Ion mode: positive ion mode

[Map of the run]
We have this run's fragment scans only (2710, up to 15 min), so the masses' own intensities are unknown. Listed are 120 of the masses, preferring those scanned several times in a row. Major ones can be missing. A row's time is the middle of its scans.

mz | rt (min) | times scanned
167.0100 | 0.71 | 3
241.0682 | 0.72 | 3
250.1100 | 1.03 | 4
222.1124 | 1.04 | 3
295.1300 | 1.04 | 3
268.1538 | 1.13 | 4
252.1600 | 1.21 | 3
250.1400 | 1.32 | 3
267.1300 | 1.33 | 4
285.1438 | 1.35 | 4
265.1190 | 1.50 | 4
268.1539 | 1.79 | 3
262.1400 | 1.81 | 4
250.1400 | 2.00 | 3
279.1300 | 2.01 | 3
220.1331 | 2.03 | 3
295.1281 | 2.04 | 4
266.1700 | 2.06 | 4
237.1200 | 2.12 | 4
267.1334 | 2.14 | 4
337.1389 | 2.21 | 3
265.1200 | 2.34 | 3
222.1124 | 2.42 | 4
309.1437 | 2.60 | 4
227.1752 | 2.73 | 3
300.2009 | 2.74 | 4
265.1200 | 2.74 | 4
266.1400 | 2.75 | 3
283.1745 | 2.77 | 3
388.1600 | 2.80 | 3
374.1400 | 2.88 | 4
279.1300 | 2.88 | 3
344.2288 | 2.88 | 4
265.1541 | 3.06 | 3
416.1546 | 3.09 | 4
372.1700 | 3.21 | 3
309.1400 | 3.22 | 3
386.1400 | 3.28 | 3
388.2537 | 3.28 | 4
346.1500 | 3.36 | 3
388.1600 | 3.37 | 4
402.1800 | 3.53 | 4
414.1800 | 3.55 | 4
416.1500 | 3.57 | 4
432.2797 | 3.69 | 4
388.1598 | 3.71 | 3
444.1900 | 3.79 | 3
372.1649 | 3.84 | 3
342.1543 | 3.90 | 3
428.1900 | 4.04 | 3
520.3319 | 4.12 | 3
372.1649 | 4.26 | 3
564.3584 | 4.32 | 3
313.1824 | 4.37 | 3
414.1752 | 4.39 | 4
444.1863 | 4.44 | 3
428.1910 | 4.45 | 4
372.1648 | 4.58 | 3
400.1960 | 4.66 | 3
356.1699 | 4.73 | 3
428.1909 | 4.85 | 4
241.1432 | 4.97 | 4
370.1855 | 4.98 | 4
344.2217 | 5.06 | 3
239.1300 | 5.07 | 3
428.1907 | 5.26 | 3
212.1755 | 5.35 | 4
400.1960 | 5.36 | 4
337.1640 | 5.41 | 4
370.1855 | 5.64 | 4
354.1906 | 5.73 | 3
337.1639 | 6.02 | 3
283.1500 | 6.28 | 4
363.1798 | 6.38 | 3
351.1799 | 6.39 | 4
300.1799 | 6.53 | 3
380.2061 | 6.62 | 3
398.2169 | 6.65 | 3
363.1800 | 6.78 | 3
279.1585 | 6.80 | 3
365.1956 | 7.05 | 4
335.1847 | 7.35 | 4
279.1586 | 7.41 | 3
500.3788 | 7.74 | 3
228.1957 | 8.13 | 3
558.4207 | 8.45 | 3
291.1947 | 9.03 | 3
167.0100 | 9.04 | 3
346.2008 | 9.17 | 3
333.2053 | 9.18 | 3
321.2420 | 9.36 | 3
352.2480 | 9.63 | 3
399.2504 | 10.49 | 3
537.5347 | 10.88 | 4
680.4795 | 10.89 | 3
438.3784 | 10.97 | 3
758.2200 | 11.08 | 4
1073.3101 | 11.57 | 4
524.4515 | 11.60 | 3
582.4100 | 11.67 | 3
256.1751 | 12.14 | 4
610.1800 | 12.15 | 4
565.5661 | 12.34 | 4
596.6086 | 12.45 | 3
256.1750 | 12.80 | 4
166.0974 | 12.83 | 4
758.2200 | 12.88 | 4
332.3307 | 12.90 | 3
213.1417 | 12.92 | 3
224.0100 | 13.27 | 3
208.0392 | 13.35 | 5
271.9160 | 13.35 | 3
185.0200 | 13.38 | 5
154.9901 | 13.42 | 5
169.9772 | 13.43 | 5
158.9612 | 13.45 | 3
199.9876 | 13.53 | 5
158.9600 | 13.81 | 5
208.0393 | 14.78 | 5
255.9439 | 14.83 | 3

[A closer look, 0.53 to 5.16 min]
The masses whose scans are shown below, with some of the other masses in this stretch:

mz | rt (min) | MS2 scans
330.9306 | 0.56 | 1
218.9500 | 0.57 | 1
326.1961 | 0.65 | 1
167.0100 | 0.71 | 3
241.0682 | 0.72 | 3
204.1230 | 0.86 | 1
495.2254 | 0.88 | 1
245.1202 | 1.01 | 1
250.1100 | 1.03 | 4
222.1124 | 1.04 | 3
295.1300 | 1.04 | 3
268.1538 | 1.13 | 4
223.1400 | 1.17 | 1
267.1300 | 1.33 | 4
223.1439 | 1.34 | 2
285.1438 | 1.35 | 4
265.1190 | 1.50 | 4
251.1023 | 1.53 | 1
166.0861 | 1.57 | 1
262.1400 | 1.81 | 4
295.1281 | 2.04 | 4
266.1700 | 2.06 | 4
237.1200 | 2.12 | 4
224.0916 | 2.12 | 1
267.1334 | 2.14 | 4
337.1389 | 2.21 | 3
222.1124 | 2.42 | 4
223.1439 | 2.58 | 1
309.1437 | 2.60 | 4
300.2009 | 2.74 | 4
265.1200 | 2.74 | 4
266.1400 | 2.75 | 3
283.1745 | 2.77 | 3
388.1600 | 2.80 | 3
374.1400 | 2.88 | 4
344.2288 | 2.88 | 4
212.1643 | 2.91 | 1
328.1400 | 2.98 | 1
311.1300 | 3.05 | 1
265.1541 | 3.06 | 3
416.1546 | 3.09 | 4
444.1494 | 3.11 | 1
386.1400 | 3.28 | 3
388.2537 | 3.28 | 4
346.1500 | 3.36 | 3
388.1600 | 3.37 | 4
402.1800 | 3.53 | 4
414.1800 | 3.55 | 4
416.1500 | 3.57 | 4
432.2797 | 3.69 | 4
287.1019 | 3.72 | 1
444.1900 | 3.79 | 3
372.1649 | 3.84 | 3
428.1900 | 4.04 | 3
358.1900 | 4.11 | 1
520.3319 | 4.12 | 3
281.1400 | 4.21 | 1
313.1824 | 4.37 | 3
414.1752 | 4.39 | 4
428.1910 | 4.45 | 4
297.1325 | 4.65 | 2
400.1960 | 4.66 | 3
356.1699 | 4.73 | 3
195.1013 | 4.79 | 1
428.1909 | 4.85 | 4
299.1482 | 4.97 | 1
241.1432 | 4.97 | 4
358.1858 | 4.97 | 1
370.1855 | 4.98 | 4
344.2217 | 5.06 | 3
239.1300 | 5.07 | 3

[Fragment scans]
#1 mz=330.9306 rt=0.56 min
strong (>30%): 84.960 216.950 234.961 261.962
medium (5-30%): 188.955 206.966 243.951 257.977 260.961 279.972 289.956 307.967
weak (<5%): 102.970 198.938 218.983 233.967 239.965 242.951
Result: Likely inorganic or metal-containing ion.

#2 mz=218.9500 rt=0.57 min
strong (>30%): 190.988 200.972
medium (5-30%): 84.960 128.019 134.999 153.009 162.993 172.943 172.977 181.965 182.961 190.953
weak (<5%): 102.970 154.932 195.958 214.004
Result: Likely inorganic or metal-containing ion.

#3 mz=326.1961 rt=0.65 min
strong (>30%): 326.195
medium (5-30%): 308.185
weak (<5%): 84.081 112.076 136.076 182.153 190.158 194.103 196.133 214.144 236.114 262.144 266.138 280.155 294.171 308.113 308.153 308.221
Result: Tentative composition C17H28NO5+. Another ion of the same compound would help confirm this.
Fragment ions: 84.081 C5H10N+ | 112.076 C6H10NO+ | 136.076 C8H10NO+ | 182.153 C11H20NO+ | 190.158 C13H20N+ | 196.133 C11H18NO2+ | 214.144 C11H20NO3+ | 266.138 C14H20NO4+ (C3H8O lost) | 280.155 C15H22NO4+ (C2H6O lost) | 308.185 C17H26NO4+ (H2O lost) | 326.195 precursor

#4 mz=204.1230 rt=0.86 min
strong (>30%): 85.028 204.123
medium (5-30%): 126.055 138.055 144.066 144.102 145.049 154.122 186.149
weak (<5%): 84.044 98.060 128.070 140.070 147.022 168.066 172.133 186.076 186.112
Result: Ion formula C9H18NO4+; adduct and structure open.
Fragment ions: 84.044 C4H6NO+ | 85.028 C4H5O2+ | 98.060 C5H8NO+ | 126.055 C6H8NO2+ | 138.055 C7H8NO2+ | 144.066 C6H10NO3+ (C3H8O lost) | 144.102 C7H14NO2+ (C2H4O2 lost) | 145.049 C6H9O4+ (C3H9N lost) | 204.123 precursor

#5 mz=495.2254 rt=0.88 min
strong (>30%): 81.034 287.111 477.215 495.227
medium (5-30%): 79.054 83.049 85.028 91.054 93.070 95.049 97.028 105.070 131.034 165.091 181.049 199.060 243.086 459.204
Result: The ion is best explained as C22H39O10S+.
Fragment ions: 79.054 C6H7+ | 81.034 C5H5O+ | 83.049 C5H7O+ | 85.028 C4H5O2+ | 91.054 C7H7+ | 93.070 C7H9+ | 95.049 C6H7O+ | 97.028 C5H5O2+ | 105.070 C8H9+ | 131.034 C5H7O4+ | 165.091 C10H13O2+ | 181.049 C9H9O4+ | 199.060 C9H11O5+ | 243.086 C11H15O6+ | 287.111 C13H19O7+ | 459.204 C22H35O8S+ (2 H2O lost) | 477.215 C22H37O9S+ (H2O lost) | 495.227 precursor

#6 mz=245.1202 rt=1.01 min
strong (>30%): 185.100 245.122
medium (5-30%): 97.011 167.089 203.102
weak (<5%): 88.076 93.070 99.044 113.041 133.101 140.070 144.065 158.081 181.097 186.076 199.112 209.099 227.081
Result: Mass differences fit C2H4O2 to 185.100. Low-mass fragments fit 99.044 C5H7O2+, 93.070 C7H9+, 88.076 C4H10NO+.

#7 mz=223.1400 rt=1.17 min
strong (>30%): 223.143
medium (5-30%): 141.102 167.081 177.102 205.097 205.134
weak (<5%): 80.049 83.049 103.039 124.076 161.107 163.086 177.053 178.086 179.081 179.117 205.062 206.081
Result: Low-mass fragments fit 141.102 C7H13N2O+, 83.049 C5H7O+.

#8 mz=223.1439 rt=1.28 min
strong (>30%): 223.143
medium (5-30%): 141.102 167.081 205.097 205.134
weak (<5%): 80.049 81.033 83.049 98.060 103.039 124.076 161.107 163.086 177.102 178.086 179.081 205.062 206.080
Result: Ion formula C12H19N2O2+; adduct and structure open.
Fragment ions: 80.049 C5H6N+ | 81.033 C5H5O+ | 83.049 C5H7O+ | 98.060 C5H8NO+ | 124.076 C7H10NO+ (C5H9NO lost) | 141.102 C7H13N2O+ (C5H6O lost) | 161.107 C10H13N2+ (C2H6O2 lost) | 163.086 C9H11N2O+ (C3H8O lost) | 167.081 C8H11N2O2+ (C4H8 lost) | 177.102 C10H13N2O+ (C2H6O lost) | 178.086 C10H12NO2+ (C2H7N lost) | 179.081 C9H11N2O2+ (C3H8 lost) | 205.134 C12H17N2O+ (H2O lost) | 223.143 precursor

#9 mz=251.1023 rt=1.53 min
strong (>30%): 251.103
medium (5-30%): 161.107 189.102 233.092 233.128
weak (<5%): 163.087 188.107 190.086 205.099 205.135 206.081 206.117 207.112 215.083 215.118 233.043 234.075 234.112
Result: Ion formula C12H15N2O4+; adduct and structure open.
Fragment ions: 161.107 C10H13N2+ (C2H2O4 lost) | 163.087 C9H11N2O+ (C3H4O3 lost) | 189.102 C11H13N2O+ (CH2O3 lost) | 190.086 C11H12NO2+ (CH3NO2 lost) | 206.081 C11H12NO3+ (CH3NO lost) | 207.112 C11H15N2O2+ (CO2 lost) | 233.092 C12H13N2O3+ (H2O lost) | 234.075 C12H12NO4+ (NH3 lost) | 251.103 precursor

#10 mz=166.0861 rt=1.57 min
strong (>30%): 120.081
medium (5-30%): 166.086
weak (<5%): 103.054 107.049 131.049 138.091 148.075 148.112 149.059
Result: [M+H]+ of Phenylalanine (C9H11NO2); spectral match. NC(Cc1ccccc1)C(=O)O.
Fragment ions: 103.054 C8H7+ (CH5NO2 lost) | 107.049 C7H7O+ (C2H5NO lost) | 120.081 C8H10N+ (CH2O2 lost) | 131.049 C9H7O+ (H2O + NH3 lost) | 149.059 C9H9O2+ (NH3 lost) | 166.086 precursor

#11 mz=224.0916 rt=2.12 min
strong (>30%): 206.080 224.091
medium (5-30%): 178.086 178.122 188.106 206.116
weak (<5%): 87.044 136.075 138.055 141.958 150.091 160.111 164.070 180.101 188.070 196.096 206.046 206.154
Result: C11H14NO4+; most likely C11H13NO4 as [M+H]+. No structure assigned.
Fragment ions: 87.044 C4H7O2+ | 136.075 C8H10NO+ (C3H4O3 lost) | 138.055 C7H8NO2+ (C4H6O2 lost) | 150.091 C9H12NO+ (C2H2O3 lost) | 164.070 C9H10NO2+ (C2H4O2 lost) | 178.086 C10H12NO2+ (CH2O2 lost) | 180.101 C10H14NO2+ (CO2 lost) | 188.070 C11H10NO2+ (2 H2O lost) | 196.096 C10H14NO3+ (CO lost) | 206.080 C11H12NO3+ (H2O lost) | 224.091 precursor

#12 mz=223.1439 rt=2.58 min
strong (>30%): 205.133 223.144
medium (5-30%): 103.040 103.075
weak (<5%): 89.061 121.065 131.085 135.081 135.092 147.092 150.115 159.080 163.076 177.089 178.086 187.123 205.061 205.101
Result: Ion formula C12H19N2O2+; adduct and structure open.
Fragment ions: 103.075 C5H11O2+ | 121.065 C8H9O+ | 131.085 C10H11+ (C2H8N2O2 lost) | 135.081 C9H11O+ (C3H8N2O lost) | 147.092 C9H11N2+ (C3H8O2 lost) | 159.080 C11H11O+ | 163.076 C10H11O2+ (C2H8N2 lost) | 178.086 C10H12NO2+ (C2H7N lost) | 187.123 C12H15N2+ (2 H2O lost) | 205.133 C12H17N2O+ (H2O lost) | 223.144 precursor

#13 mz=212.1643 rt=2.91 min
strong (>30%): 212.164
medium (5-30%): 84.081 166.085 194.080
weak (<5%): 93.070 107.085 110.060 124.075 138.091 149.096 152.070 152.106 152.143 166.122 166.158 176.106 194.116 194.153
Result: Ion formula C12H22NO2+; adduct and structure open.
Fragment ions: 84.081 C5H10N+ | 93.070 C7H9+ | 107.085 C8H11+ | 110.060 C6H8NO+ | 124.075 C7H10NO+ (C5H12O lost) | 138.091 C8H12NO+ (C4H10O lost) | 149.096 C10H13O+ | 152.106 C9H14NO+ (C3H8O lost) | 152.143 C10H18N+ (C2H4O2 lost) | 166.122 C10H16NO+ (C2H6O lost) | 166.158 C11H20N+ (CH2O2 lost) | 194.153 C12H20NO+ (H2O lost) | 212.164 precursor

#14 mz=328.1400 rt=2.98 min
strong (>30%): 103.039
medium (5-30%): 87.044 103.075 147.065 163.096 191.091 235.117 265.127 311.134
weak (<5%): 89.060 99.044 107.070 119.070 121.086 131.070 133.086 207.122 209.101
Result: Ion formula C15H22NO7+; adduct and structure open.
Fragment ions: 87.044 C4H7O2+ | 103.039 C4H7O3+ | 103.075 C5H11O2+ | 119.070 C5H11O3+ | 147.065 C6H11O4+ | 163.096 C7H15O4+ | 191.091 C8H15O5+ | 235.117 C10H19O6+ (C5H3NO lost)

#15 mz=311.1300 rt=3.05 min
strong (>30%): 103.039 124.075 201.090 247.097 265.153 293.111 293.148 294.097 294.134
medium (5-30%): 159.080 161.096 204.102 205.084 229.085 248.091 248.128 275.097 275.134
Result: Low-mass fragments fit 103.039 C4H7O3+.

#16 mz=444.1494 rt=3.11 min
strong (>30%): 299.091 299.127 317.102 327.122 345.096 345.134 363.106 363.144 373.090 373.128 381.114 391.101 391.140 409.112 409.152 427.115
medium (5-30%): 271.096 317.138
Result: C19H26NO11+; most likely C19H22O11 as [M+NH4]+. No structure assigned.
Fragment ions: 271.096 C16H15O4+ | 299.091 C17H15O5+ | 299.127 C18H19O4+ | 317.102 C17H17O6+ | 317.138 C18H21O5+ | 345.096 C18H17O7+ | 363.106 C18H19O8+ | 391.101 C19H19O9+ (2 H2O + NH3 lost) | 409.112 C19H21O10+ (H2O + NH3 lost)

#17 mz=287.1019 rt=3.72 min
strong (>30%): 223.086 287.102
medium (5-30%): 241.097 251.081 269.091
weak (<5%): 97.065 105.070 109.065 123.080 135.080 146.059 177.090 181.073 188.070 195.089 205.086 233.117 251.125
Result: C15H15N2O4+; most likely C15H14N2O4 as [M+H]+. No structure assigned.
Fragment ions: 97.065 C6H9O+ | 105.070 C8H9+ | 109.065 C7H9O+ | 123.080 C8H11O+ | 135.080 C9H11O+ | 146.059 C9H8NO+ | 177.090 C11H13O2+ | 188.070 C11H10NO2+ (C4H5NO2 lost) | 205.086 C12H13O3+ (C3H2N2O lost) | 223.086 C14H11N2O+ (CH2O2 + H2O lost) | 241.097 C14H13N2O2+ (CH2O2 lost) | 251.081 C15H11N2O2+ (2 H2O lost) | 269.091 C15H13N2O3+ (H2O lost) | 287.102 precursor

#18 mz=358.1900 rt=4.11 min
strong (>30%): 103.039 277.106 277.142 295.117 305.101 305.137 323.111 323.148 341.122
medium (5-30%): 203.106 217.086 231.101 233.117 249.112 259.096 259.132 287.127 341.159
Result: Likely calcium adduct ion: CaC16H32NO5+.

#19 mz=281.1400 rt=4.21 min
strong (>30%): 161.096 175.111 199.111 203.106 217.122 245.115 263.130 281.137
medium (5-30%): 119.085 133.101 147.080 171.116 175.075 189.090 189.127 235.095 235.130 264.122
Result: Mass differences fit H2O to 263.130. Low-mass fragments fit 171.116 C13H15+, 119.085 C9H11+.

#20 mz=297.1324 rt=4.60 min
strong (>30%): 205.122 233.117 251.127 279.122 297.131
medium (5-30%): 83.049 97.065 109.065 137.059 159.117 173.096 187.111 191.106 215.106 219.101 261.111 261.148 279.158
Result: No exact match. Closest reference: artemisinin, CC1CCC2C(C)C(=O)OC3OC4(C)CCC1C32OO4 ([M+H-H2O]+ 265.1434), shifted by +31.9898 (+O2). 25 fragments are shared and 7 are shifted. Ion formula C15H21O6+. The formula is firmer than the structure.
Fragment ions: 97.065 C6H9O+ | 109.065 C7H9O+ | 137.059 C8H9O2+ | 173.096 C12H13O+ | 187.111 C13H15O+ | 191.106 C12H15O2+ | 205.122 C13H17O2+ (C2H4O4 lost) | 215.106 C14H15O2+ | 219.101 C13H15O3+ (C2H6O3 lost) | 233.117 C14H17O3+ (CH2O2 + H2O lost) | 251.127 C14H19O4+ (CH2O2 lost) | 261.111 C15H17O4+ (2 H2O lost) | 279.122 C15H19O5+ (H2O lost) | 297.131 precursor

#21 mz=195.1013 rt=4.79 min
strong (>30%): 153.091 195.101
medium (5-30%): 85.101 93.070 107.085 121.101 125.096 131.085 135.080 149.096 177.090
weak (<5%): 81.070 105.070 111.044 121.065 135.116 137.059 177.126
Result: Ion formula C11H15O3+; adduct and structure open.
Fragment ions: 93.070 C7H9+ | 107.085 C8H11+ (C3H4O3 lost) | 125.096 C8H13O+ (C3H2O2 lost) | 131.085 C10H11+ (CH2O2 + H2O lost) | 135.080 C9H11O+ (C2H4O2 lost) | 149.096 C10H13O+ (CH2O2 lost) | 153.091 C9H13O2+ (C2H2O lost) | 177.090 C11H13O2+ (H2O lost) | 195.101 precursor

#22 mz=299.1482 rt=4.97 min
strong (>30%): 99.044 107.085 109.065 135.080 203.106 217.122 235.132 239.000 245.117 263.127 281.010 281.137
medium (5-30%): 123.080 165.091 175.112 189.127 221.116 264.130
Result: Ion formula C15H23O6+; adduct and structure open.
Fragment ions: 99.044 C5H7O2+ | 107.085 C8H11+ | 109.065 C7H9O+ | 123.080 C8H11O+ | 135.080 C9H11O+ | 165.091 C10H13O2+ | 175.112 C12H15O+ | 189.127 C13H17O+ | 203.106 C13H15O2+ | 217.122 C14H17O2+ | 221.116 C13H17O3+ (C2H6O3 lost) | 235.132 C14H19O3+ (CH2O2 + H2O lost) | 245.117 C15H17O3+ (3 H2O lost) | 263.127 C15H19O4+ (2 H2O lost) | 281.137 C15H21O5+ (H2O lost)

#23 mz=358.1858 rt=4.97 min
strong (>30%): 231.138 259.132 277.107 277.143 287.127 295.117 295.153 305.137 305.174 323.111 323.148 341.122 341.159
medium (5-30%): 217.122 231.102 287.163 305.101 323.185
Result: C17H28NO7+; most likely C17H24O7 as [M+NH4]+. No structure assigned.
Fragment ions: 217.122 C14H17O2+ | 231.102 C14H15O3+ | 231.138 C15H19O2+ | 259.132 C16H19O3+ | 277.107 C15H17O5+ | 277.143 C16H21O4+ | 287.127 C17H19O4+ | 295.117 C15H19O6+ | 295.153 C16H23O5+ (CH5NO2 lost) | 305.137 C17H21O5+ (2 H2O + NH3 lost) | 323.148 C17H23O6+ (H2O + NH3 lost) | 341.159 C17H25O7+ (NH3 lost)
Possible structures for C17H24O7 [M+NH4]+ (probability): COC(=O)CC1C(=O)OC2OC3(C)CCC4C(C)CCC1C24OO3, p=0.14 | none of these, p=0.86

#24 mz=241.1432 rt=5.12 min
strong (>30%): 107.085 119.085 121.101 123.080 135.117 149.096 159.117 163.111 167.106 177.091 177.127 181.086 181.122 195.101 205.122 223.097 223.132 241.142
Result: C13H21O4+; most likely C13H20O4 as [M+H]+. No structure assigned.
Fragment ions: 107.085 C8H11+ | 119.085 C9H11+ | 123.080 C8H11O+ | 135.117 C10H15+ | 149.096 C10H13O+ (C3H8O3 lost) | 163.111 C11H15O+ (C2H6O3 lost) | 167.106 C10H15O2+ (C3H6O2 lost) | 177.091 C11H13O2+ | 177.127 C12H17O+ (CH2O2 + H2O lost) | 181.086 C10H13O3+ (C3H8O lost) | 181.122 C11H17O2+ (C2H4O2 lost) | 195.101 C11H15O3+ (C2H6O lost) | 205.122 C13H17O2+ (2 H2O lost) | 223.132 C13H19O3+ (H2O lost) | 241.142 precursor

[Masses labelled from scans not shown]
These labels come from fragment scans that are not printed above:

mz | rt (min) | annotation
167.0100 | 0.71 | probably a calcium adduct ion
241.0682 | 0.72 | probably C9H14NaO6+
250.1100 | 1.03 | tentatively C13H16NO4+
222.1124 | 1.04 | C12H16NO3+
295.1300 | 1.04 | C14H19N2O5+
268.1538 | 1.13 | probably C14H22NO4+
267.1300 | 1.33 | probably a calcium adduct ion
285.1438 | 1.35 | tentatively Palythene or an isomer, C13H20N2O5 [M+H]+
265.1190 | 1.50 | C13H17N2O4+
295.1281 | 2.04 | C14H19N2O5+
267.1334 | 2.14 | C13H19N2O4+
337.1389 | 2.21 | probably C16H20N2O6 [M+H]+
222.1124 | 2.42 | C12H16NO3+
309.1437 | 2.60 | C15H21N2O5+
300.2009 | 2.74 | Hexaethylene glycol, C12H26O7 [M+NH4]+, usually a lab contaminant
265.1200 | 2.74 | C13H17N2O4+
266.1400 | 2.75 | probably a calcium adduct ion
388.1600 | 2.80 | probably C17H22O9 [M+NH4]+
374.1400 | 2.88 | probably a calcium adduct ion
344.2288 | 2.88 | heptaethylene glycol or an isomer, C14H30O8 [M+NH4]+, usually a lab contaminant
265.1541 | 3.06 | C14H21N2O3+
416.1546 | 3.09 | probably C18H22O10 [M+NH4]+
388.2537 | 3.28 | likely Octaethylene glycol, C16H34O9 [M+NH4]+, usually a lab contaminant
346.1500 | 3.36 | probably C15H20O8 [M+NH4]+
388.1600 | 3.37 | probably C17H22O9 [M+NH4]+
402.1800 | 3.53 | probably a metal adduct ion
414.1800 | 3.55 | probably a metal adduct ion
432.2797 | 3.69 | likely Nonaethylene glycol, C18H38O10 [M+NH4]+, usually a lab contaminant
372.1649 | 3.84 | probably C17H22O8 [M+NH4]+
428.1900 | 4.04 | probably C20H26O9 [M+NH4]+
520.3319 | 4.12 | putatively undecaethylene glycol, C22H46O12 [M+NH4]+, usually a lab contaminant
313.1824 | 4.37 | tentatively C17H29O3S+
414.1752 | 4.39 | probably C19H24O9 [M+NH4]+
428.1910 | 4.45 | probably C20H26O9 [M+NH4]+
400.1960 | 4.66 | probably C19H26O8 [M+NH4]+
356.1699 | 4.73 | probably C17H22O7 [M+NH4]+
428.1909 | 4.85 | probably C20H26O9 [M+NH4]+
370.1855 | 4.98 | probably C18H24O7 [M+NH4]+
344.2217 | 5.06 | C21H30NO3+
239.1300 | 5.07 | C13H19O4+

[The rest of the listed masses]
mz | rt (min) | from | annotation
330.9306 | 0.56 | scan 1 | probably an inorganic or metal-containing ion
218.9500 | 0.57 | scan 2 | probably an inorganic or metal-containing ion
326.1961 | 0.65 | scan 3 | tentatively C17H28NO5+
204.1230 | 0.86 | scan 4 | C9H18NO4+
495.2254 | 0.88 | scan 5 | C22H39O10S+
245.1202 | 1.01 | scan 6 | unknown
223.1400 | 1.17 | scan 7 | unknown
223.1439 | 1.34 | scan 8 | C12H19N2O2+
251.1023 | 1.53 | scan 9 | C12H15N2O4+
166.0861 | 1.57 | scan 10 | putatively Phenylalanine, C9H11NO2 [M+H]+
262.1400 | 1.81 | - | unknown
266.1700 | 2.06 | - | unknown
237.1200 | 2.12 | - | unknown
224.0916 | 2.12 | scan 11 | probably C11H13NO4 [M+H]+
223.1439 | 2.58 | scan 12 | C12H19N2O2+
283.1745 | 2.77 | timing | probably [M+H]+ of the molecule that gives 300.2009 (Hexaethylene glycol), usually a lab contaminant
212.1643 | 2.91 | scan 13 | C12H22NO2+
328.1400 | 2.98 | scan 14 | C15H22NO7+
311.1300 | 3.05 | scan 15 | unknown
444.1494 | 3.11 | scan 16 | probably C19H22O11 [M+NH4]+
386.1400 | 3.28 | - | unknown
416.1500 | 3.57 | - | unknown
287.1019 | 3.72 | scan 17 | probably C15H14N2O4 [M+H]+
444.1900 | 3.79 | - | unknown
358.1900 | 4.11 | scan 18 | probably a calcium adduct ion
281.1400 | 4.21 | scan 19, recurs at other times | unknown (perhaps background, or a peak's tail)
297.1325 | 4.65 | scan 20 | C15H21O6+
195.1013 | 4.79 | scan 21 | C11H15O3+
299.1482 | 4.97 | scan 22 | C15H23O6+
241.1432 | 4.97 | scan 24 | probably C13H20O4 [M+H]+
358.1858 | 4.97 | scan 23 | probably C17H24O7 [M+NH4]+

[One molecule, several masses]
- At 2.74 min, 2 masses probably come from one molecule, Hexaethylene glycol (C12H26O7), usually a lab contaminant: 300.2009 [M+NH4]+ and 283.1745 [M+H]+.